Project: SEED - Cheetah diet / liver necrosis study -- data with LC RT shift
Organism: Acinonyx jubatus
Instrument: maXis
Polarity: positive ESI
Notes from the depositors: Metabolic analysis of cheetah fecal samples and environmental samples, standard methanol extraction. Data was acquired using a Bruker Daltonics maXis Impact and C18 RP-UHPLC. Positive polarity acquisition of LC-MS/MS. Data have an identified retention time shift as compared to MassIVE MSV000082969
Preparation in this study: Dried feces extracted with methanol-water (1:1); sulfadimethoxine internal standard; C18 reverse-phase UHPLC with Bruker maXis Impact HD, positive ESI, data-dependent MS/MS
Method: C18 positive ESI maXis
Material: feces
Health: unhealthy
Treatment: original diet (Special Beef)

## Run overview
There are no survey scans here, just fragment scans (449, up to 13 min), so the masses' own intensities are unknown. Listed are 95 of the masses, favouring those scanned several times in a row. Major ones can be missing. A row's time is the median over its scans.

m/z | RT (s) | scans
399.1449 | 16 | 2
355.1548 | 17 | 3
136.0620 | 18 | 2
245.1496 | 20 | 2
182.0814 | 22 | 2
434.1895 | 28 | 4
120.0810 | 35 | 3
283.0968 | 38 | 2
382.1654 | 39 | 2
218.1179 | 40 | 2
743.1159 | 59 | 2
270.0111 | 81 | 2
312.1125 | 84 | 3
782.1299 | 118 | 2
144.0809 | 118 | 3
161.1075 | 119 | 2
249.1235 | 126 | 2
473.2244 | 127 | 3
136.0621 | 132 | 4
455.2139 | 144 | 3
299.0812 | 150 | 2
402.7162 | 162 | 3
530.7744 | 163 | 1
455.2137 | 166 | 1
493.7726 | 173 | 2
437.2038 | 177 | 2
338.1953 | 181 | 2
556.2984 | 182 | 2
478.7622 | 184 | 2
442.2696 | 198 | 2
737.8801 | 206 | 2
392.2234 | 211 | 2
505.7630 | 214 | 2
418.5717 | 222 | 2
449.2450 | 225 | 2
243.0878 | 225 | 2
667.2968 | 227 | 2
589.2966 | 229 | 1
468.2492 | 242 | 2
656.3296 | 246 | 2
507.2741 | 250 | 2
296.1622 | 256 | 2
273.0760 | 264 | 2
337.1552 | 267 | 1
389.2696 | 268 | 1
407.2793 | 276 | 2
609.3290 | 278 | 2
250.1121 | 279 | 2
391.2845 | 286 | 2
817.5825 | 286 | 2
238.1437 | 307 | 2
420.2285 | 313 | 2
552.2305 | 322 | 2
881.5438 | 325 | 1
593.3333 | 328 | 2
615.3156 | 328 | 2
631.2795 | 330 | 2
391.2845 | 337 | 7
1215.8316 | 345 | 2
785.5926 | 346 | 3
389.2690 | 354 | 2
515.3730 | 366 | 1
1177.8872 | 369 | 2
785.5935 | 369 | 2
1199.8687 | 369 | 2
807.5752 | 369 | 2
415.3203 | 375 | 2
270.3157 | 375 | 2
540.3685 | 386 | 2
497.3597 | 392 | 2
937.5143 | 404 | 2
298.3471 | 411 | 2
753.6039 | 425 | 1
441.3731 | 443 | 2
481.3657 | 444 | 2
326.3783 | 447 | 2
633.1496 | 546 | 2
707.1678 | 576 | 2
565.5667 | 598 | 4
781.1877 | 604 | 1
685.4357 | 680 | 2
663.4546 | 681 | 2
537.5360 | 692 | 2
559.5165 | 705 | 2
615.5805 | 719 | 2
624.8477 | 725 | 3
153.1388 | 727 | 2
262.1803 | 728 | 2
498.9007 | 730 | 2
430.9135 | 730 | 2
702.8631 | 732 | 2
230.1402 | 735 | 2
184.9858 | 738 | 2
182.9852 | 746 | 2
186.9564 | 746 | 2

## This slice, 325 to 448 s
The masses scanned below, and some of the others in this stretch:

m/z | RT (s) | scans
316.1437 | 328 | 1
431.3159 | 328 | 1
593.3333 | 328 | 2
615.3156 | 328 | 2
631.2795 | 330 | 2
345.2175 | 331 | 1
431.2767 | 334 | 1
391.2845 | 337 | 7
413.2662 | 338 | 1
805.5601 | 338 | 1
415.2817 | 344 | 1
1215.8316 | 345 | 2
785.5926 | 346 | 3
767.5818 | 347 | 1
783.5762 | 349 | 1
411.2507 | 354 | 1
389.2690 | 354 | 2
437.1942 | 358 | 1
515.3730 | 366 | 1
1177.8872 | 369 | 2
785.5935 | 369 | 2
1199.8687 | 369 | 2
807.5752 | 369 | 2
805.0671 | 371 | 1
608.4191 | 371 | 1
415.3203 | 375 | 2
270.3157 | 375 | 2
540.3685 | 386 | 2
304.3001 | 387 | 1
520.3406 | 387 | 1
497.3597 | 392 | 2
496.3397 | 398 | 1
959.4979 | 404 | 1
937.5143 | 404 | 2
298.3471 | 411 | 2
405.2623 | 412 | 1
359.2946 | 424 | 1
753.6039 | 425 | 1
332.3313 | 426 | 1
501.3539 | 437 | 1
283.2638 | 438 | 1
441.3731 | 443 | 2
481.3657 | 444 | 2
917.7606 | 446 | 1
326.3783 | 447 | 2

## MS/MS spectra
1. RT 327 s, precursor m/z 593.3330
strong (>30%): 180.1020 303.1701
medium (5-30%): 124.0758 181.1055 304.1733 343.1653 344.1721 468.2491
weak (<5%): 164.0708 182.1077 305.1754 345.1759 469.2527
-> Tentatively Urobilinogen, CCC1=C(C)C(Cc2[nH]c(Cc3[nH]c(CC4NC(=O)C(C)=C4CC)c(C)c3CCC(=O)O)c(CCC(=O)O)c2C)NC1=O (C33H44N4O6, [M+H]+). Estimated probability 0.69. Likely class: Tetrapyrroles and derivatives.
Chance of each structure for C33H44N4O6 [M+H]+:
  0.69 Urobilinogen, CCC1=C(C)C(Cc2[nH]c(Cc3[nH]c(CC4NC(=O)C(C)=C4CC)c(C)c3CCC(=O)O)c(CCC(=O)O)c2C)NC1=O
  0.06 CCC1=C(C)C(Cc2[nH]c(Cc3[nH]c(CC4NC(=O)C(CC)=C4C)c(C)c3CCC(=O)O)c(CCC(=O)O)c2C)NC1=O
  0.25 none of these
Peak formulas, by exact mass:
  468.2491: C26H34N3O5+ (C7H11NO lost)
  343.1653: C19H23N2O4+
  303.1701: C17H23N2O3+
  180.1020: C10H14NO2+
  124.0758: C7H10NO+

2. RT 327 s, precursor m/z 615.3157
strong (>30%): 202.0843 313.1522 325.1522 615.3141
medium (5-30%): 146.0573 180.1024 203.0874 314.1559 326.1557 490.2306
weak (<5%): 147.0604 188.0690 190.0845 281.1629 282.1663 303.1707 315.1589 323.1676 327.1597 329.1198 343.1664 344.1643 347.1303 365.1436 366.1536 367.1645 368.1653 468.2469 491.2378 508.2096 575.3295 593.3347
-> Comes out with scan 1, and together they fit one molecule, C33H44N4O6, as [M+H]+ there and [M+Na]+ here. Likely Urobilinogen, CCC1=C(C)C(Cc2[nH]c(Cc3[nH]c(CC4NC(=O)C(C)=C4CC)c(C)c3CCC(=O)O)c(CCC(=O)O)c2C)NC1=O (C33H44N4O6, [M+Na]+). Estimated probability 0.71.
Chance of each structure for C33H44N4O6 [M+Na]+:
  0.71 Urobilinogen, CCC1=C(C)C(Cc2[nH]c(Cc3[nH]c(CC4NC(=O)C(C)=C4CC)c(C)c3CCC(=O)O)c(CCC(=O)O)c2C)NC1=O
  0.08 CCC1=C(C)C(Cc2[nH]c(Cc3[nH]c(CC4NC(=O)C(CC)=C4C)c(C)c3CCC(=O)O)c(CCC(=O)O)c2C)NC1=O
  0.21 none of these
Peak formulas, by exact mass:
  615.3141: C33H44N4NaO6+ (precursor)
  490.2306: C26H33N3NaO5+ (C7H11NO lost)
  303.1707: C17H23N2O3+
  202.0843: C10H13NNaO2+
  180.1024: C10H14NO2+
  146.0573: C7H9NNaO+

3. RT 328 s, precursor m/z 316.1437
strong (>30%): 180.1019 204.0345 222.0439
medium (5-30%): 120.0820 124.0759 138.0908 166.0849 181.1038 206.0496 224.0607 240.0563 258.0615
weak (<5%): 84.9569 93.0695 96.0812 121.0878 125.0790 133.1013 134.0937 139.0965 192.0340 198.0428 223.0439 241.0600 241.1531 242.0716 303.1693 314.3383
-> Reads as calcium adduct ion (CaC13H26NO5+). Estimated probability 0.51.

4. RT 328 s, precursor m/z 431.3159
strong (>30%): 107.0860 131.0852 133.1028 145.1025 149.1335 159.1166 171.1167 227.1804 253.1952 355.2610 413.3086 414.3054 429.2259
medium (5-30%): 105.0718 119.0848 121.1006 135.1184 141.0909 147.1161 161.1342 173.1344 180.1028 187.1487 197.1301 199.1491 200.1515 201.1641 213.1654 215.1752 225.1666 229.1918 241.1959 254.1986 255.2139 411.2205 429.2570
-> Ion formula C27H43O4+; adduct and structure open. A better scan would help confirm this.

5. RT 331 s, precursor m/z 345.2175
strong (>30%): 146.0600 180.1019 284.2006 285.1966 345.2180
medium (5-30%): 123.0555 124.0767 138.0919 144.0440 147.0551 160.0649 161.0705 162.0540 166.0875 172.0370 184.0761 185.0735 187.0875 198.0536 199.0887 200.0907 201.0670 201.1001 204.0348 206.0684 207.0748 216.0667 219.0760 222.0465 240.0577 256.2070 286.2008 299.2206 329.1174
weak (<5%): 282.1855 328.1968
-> C20H29N2O3+; most likely C20H28N2O3 as [M+H]+. No structure assigned. A better scan would help confirm this. Estimated probability 0.79.
Peak formulas, by exact mass:
  345.2180: C20H29N2O3+ (precursor)
  285.1966: C18H25N2O+ (C2H4O2 lost)
  284.2006: C19H26NO+ (CH3NO2 lost)
  282.1855: C19H24NO+ (CH5NO2 lost)
  256.2070: C18H26N+ (C2H3NO3 lost)
  219.0760: C11H11N2O3+ (C9H18 lost)
  216.0667: C12H10NO3+ (C8H19N lost)
  206.0684: C10H10N2O3+•
  201.0670: C11H9N2O2+ (C9H20O lost)
  187.0875: C11H11N2O+ (C9H18O2 lost)
  184.0761: C12H10NO+ (C8H19NO2 lost)
  180.1019: C10H14NO2+ (C10H15NO lost)
  161.0705: C9H9N2O+ (C11H20O2 lost)
  147.0551: C8H7N2O+ (C12H22O2 lost)
  146.0600: C9H8NO+ (C11H21NO2 lost)
  144.0440: C9H6NO+
  138.0919: C8H12NO+
  124.0767: C7H10NO+
  123.0555: C6H7N2O+

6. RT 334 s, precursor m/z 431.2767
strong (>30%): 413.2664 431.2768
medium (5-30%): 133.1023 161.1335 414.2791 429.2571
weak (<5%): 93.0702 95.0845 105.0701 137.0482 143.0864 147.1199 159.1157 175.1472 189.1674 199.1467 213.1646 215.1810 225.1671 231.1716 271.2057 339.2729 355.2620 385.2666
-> Ion formula C24H40NaO5+; adduct and structure open. A better scan would help confirm this. Estimated probability 0.97.
Peak formulas, by exact mass:
  431.2768: C24H40NaO5+ (precursor)
  413.2664: C24H38NaO4+ (H2O lost)
  355.2620: C22H36NaO2+ (C2H4O3 lost)
  271.2057: C19H27O+
  231.1716: C14H24NaO+
  213.1646: C16H21+
  161.1335: C12H17+
  143.0864: C11H11+
  133.1023: C10H13+
  105.0701: C8H9+
  93.0702: C7H9+

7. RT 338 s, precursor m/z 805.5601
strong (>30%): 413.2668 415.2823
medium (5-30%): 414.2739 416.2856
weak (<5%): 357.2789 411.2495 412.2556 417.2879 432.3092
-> C48H78NaO8+; most likely C48H78O8 as [M+Na]+. No structure assigned. Another ion of the same compound would help confirm this. Estimated probability 0.73.
Peak formulas, by exact mass:
  415.2823: C24H40NaO4+
  414.2739: C24H39NaO4+•
  413.2668: C24H38NaO4+

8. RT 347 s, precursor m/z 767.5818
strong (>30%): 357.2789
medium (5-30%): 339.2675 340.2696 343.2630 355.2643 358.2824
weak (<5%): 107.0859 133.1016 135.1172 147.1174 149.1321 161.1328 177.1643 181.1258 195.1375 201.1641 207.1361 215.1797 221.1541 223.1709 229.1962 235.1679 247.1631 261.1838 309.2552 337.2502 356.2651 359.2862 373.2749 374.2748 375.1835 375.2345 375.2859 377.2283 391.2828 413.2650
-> C48H79O7+; most likely C48H78O7 as [M+H]+. No structure assigned. Estimated probability 0.88.
Chance of each structure for C48H78O7 [M+H]+:
  0.12 CC(CCC(=O)OC1CCC2(C)C(C1)CC(O)C1C2CCC2(C)C(C(C)CCC(=O)O)CCC12)C1CCC2C3C(O)CC4CC(O)CCC4(C)C3CCC12C
  0.08 CC(CCC(=O)OC1CCC2(C)C(CCC3C2CC(O)C2(C)C(C(C)CCC(=O)O)CCC32)C1)C1CCC2C3CCC4CC(O)CCC4(C)C3CC(O)C12C
  0.03 CC(CCC(=O)O)C1CCC2C3C(O)CC4CC(OC(=O)CCC(C)C5CCC6C7CCC8CC(O)CCC8(C)C7CC(O)C56C)CCC4(C)C3CCC12C
  0.03 CC(CCC(=O)OC1CCC2(C)C(C1)CC(O)C1C2CCC2(C)C(C(C)CCC(=O)O)CCC12)C1CCC2C3CC(O)C4CC(O)CCC4(C)C3CCC12C
  0.03 CC(CCC(=O)OC1CC2CC(O)CCC2(C)C2CCC3(C)C(C(C)CCC(=O)O)CCC3C12)C1CCC2C3C(O)CC4CC(O)CCC4(C)C3CCC12C
  0.71 none of these
Peak formulas, by exact mass:
  377.2283: C29H29+
  373.2749: C24H37O3+
  357.2789: C24H37O2+
  355.2643: C24H35O2+
  343.2630: C23H35O2+
  339.2675: C24H35O+

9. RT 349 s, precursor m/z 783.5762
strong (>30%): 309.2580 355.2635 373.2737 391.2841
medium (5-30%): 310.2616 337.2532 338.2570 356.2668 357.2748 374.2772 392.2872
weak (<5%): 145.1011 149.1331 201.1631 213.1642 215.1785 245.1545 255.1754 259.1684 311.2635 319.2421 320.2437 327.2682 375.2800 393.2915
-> [M+H]+ of C48H78O8; a weak lead is CC(CCC(=O)O)C1CCC2C3C(O)CC4CC(OC(=O)CCC(C)C5CCC6C7C(O)CC8CC(O)CCC8(C)C7CC(O)C56C)CCC4(C)C3CCC12C or something close to it. A better scan would help confirm this. Estimated probability 0.51.
Chance of each structure for C48H78O8 [M+H]+:
  0.27 CC(CCC(=O)O)C1CCC2C3C(O)CC4CC(OC(=O)CCC(C)C5CCC6C7C(O)CC8CC(O)CCC8(C)C7CC(O)C56C)CCC4(C)C3CCC12C
  0.07 CC(CCC(=O)OC1CCC2(C)C(C1)CC(O)C1C2CC(O)C2(C)C(C(C)CCC(=O)O)CCC12)C1CCC2C3CCC4CC(O)CCC4(C)C3CC(O)C12C
  0.05 CC(CCC(=O)OC1CCC2(C)C(C1)CC(O)C1C2CC(O)C2(C)C(C(C)CCC(=O)O)CCC12)C1CCC2C3C(O)CC4CC(O)CCC4(C)C3CCC12C
  0.61 none of these
Peak formulas, by exact mass:
  391.2841: C24H39O4+
  373.2737: C24H37O3+
  355.2635: C24H35O2+
  337.2532: C24H33O+
  309.2580: C23H33+

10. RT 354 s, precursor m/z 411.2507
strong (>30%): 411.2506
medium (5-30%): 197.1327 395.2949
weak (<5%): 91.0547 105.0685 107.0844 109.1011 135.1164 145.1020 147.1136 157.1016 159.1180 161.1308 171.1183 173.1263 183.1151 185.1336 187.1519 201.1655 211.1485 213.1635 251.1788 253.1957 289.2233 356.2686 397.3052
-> Tentative composition C24H36NaO4+. Estimated probability 0.80.
Peak formulas, by exact mass:
  411.2506: C24H36NaO4+ (precursor)
  253.1957: C19H25+ (C5H11NaO4 lost)
  251.1788: C19H23+
  213.1635: C16H21+ (C8H15NaO4 lost)
  211.1485: C16H19+
  197.1327: C15H17+
  185.1336: C14H17+
  159.1180: C12H15+
  157.1016: C12H13+
  145.1020: C11H13+
  135.1164: C10H15+
  109.1011: C8H13+
  91.0547: C7H7+

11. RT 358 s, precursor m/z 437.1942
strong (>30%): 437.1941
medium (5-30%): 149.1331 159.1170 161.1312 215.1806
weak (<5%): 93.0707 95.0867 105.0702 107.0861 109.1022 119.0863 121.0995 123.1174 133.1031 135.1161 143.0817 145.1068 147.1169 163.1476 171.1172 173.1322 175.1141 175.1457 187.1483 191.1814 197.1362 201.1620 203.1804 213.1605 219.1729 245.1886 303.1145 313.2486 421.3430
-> Tentative composition C24H30NaO6+. A better scan would help confirm this. Estimated probability 0.80.
Peak formulas, by exact mass:
  437.1941: C24H30NaO6+ (precursor)
  219.1729: C13H24NaO+
  215.1806: C16H23+
  203.1804: C15H23+
  187.1483: C14H19+
  173.1322: C13H17+
  171.1172: C13H15+
  163.1476: C12H19+
  159.1170: C12H15+
  149.1331: C11H17+
  147.1169: C11H15+
  135.1161: C10H15+
  123.1174: C9H15+
  119.0863: C9H11+
  109.1022: C8H13+
  107.0861: C8H11+
  105.0702: C8H9+
  93.0707: C7H9+

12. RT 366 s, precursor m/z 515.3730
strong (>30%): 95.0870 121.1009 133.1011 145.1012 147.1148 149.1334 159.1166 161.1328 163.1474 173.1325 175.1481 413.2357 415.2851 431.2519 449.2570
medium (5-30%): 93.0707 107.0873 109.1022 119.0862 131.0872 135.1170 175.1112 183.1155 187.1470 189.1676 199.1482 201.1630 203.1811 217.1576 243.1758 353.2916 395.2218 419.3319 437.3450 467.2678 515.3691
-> Tentative composition C32H51O5+.

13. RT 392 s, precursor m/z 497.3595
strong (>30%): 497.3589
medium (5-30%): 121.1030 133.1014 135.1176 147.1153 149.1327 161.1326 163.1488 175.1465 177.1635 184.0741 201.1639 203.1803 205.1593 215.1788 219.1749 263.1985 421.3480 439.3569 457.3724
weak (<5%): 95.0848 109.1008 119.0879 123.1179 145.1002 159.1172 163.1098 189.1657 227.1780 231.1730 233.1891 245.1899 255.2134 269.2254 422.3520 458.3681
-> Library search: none. Formula: undetermined. Low-mass fragments fit 163.1488 C12H19+, 161.1326 C12H17+, 159.1172 C12H15+, 149.1327 C11H17+, 135.1176 C10H15+, 133.1014 C10H13+, 109.1008 C8H13+.

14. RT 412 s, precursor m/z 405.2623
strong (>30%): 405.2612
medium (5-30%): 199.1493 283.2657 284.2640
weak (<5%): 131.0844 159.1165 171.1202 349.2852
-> Tentative composition C22H38NaO5+. A better scan would help confirm this.

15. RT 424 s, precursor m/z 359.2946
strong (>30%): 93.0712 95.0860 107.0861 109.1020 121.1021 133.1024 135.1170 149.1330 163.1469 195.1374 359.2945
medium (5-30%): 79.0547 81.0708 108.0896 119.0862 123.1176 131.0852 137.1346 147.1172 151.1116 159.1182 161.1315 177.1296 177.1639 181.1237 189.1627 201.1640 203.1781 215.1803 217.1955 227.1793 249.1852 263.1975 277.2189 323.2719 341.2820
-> Tentatively Lithocholic acid, CC(CCC(=O)O)C1CCC2C3CCC4CC(O)CCC4(C)C3CCC12C (C24H40O3, [M+H-H2O]+). Estimated probability 0.59.
Chance of each structure for C24H40O3 [M+H-H2O]+:
  0.59 Lithocholic acid, CC(CCC(=O)O)C1CCC2C3CCC4CC(O)CCC4(C)C3CCC12C
  0.04 CC(CCC(=O)O)C1CCC2C3CCC4CCCC(O)C4(C)C3CCC12C
  0.03 7alpha-Hydroxy-5beta-cholan-24-oic Acid, CC(CCC(=O)O)C1CCC2C3C(O)CC4CCCCC4(C)C3CCC12C
  0.34 none of these
Peak formulas, by exact mass:
  359.2945: C24H39O2+ (precursor)
  249.1852: C16H25O2+ (C8H14 lost)
  227.1793: C17H23+ (C7H16O2 lost)
  217.1955: C16H25+ (C8H14O2 lost)
  215.1803: C16H23+ (C8H16O2 lost)
  201.1640: C15H21+ (C9H18O2 lost)
  195.1374: C12H19O2+ (C12H20 lost)
  177.1639: C13H21+ (C11H18O2 lost)
  151.1116: C10H15O+
  149.1330: C11H17+
  147.1172: C11H15+
  135.1170: C10H15+
  133.1024: C10H13+
  131.0852: C10H11+
  123.1176: C9H15+
  121.1021: C9H13+
  119.0862: C9H11+
  109.1020: C8H13+
  107.0861: C8H11+
  95.0860: C7H11+
  81.0708: C6H9+
  79.0547: C6H7+

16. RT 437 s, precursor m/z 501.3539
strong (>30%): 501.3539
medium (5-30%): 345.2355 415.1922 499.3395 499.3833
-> Tentative composition C29H50NaO5+. Another ion of the same compound would help confirm this.

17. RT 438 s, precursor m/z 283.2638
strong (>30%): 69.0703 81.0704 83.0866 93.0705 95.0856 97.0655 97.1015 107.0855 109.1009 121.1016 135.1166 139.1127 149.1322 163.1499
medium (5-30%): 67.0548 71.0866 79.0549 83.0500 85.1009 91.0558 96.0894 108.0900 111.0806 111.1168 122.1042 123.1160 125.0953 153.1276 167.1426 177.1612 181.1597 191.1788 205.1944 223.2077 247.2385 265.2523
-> C18H35O2+; most likely C18H34O2 as [M+H]+. No structure assigned. Estimated probability 0.86.
Peak formulas, by exact mass:
  265.2523: C18H33O+ (H2O lost)
  205.1944: C15H25+
  181.1597: C12H21O+ (C6H14O lost)
  167.1426: C11H19O+ (C7H16O lost)
  153.1276: C10H17O+ (C8H18O lost)
  149.1322: C11H17+
  139.1127: C9H15O+ (C9H20O lost)
  135.1166: C10H15+
  125.0953: C8H13O+ (C10H22O lost)
  121.1016: C9H13+
  111.1168: C8H15+ (C10H20O2 lost)
  111.0806: C7H11O+ (C11H24O lost)
  109.1009: C8H13+ (C10H22O2 lost)
  107.0855: C8H11+
  97.1015: C7H13+ (C11H22O2 lost)
  97.0655: C6H9O+ (C12H26O lost)
  95.0856: C7H11+ (C11H24O2 lost)
  93.0705: C7H9+
  85.1009: C6H13+ (C12H22O2 lost)
  83.0866: C6H11+
  83.0500: C5H7O+
  81.0704: C6H9+
  79.0549: C6H7+
  71.0866: C5H11+
  69.0703: C5H9+
  67.0548: C5H7+

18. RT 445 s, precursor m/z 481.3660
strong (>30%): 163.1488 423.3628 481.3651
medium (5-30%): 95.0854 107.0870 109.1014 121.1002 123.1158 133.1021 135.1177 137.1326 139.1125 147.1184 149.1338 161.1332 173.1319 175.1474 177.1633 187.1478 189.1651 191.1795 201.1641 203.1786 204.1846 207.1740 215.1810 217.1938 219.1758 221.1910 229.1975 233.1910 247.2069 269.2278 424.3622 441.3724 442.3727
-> C30H50NaO3+; most likely C30H50O3 as [M+Na]+. No structure assigned. Estimated probability 0.87.
Peak formulas, by exact mass:
  481.3651: C30H50NaO3+ (precursor)
  423.3628: C30H47O+
  269.2278: C20H29+
  247.2069: C17H27O+
  233.1910: C16H25O+
  221.1910: C15H25O+
  207.1740: C14H23O+
  201.1641: C15H21+
  191.1795: C14H23+
  187.1478: C14H19+
  177.1633: C13H21+
  175.1474: C13H19+
  173.1319: C13H17+
  163.1488: C12H19+
  161.1332: C12H17+
  139.1125: C9H15O+
  137.1326: C10H17+
  135.1177: C10H15+
  133.1021: C10H13+
  109.1014: C8H13+
  95.0854: C7H11+

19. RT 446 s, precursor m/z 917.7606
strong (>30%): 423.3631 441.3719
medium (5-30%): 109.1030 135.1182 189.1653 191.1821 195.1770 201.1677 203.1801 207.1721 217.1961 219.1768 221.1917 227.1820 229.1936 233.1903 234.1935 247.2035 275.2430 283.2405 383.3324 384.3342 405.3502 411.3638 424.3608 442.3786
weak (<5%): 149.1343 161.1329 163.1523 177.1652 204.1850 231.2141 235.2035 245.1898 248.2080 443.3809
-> Appears at about the same time as scan 18, and the two masses fit one molecule, C30H50O3, as [M+Na]+ there and [2M+H]+ here. That would make the ion C60H101O6+.
Peak formulas, by exact mass:
  441.3719: C30H49O2+
  423.3631: C30H47O+
  411.3638: C29H47O+
  383.3324: C27H43O+
  245.1898: C17H25O+
  233.1903: C16H25O+
  217.1961: C16H25+
  203.1801: C15H23+

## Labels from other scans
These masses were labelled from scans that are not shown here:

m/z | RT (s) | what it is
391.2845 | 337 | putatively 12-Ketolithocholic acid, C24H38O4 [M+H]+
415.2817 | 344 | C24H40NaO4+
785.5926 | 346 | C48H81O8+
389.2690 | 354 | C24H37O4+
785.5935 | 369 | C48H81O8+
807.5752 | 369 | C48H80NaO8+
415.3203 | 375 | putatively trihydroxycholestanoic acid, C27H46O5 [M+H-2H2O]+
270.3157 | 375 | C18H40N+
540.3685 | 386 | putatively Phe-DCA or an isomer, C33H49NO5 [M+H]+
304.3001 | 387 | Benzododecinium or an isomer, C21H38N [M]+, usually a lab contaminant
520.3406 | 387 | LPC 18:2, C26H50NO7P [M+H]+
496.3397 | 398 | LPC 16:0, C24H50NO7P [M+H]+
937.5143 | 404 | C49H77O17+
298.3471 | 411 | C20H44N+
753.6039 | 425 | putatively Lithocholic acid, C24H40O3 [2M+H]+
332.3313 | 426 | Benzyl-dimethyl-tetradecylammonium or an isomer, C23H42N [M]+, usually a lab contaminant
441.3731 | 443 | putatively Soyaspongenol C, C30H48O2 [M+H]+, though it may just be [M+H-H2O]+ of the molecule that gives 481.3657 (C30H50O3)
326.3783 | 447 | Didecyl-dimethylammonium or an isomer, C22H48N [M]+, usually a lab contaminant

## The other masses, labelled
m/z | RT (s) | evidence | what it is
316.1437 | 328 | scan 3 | probably a calcium adduct ion
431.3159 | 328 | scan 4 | probably C27H43O4+
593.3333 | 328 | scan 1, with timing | probably [M+H]+ of the molecule that gives 615.3156 (likely Urobilinogen)
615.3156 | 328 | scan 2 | likely Urobilinogen, C33H44N4O6 [M+Na]+
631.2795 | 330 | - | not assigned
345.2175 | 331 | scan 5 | probably C20H28N2O3 [M+H]+
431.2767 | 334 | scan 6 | probably C24H40NaO5+
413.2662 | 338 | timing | probably [M+Na]+ of the molecule that gives 391.2845 (putatively 12-Ketolithocholic acid)
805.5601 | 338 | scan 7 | probably C48H78O8 [M+Na]+
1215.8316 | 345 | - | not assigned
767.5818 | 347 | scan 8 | probably C48H78O7 [M+H]+
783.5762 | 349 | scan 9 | tentatively CC(CCC(=O)O)C1CCC2C3C(O)CC4CC(OC(=O)CCC(C)C5CCC6C7C(O)CC8CC(O)CCC8(C)C7CC(O)C56C)CCC4(C)C3CCC12C or an isomer, C48H78O8 [M+H]+
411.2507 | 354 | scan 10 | tentatively C24H36NaO4+
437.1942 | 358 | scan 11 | tentatively C24H30NaO6+
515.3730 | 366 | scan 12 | tentatively C32H51O5+
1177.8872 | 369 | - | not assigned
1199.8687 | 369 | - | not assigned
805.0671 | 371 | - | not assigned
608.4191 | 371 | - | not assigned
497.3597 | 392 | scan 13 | not assigned
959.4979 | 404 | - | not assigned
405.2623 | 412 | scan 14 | tentatively C22H38NaO5+
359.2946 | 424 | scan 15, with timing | probably [M+H-H2O]+ of the molecule that gives 753.6039 (putatively Lithocholic acid)
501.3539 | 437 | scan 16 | tentatively C29H50NaO5+
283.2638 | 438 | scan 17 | probably C18H34O2 [M+H]+
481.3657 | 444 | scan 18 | probably C30H50O3 [M+Na]+
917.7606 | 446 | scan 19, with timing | probably [2M+H]+ of the molecule that gives 481.3657 (C30H50O3)

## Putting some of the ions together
- At 328 s, 2 masses probably come from one molecule, likely Urobilinogen (C33H44N4O6): 615.3156 [M+Na]+ and 593.3333 [M+H]+.
- At 337 s, 2 masses probably come from one molecule, putatively 12-Ketolithocholic acid (C24H38O4): 391.2845 [M+H]+ and 413.2662 [M+Na]+.
- At 425 s, 2 masses probably come from one molecule, putatively Lithocholic acid (C24H40O3): 753.6039 [2M+H]+ and 359.2946 [M+H-H2O]+.
- At 444 s, 2 masses probably come from one molecule, C30H50O3: 481.3657 [M+Na]+ and 917.7606 [2M+H]+.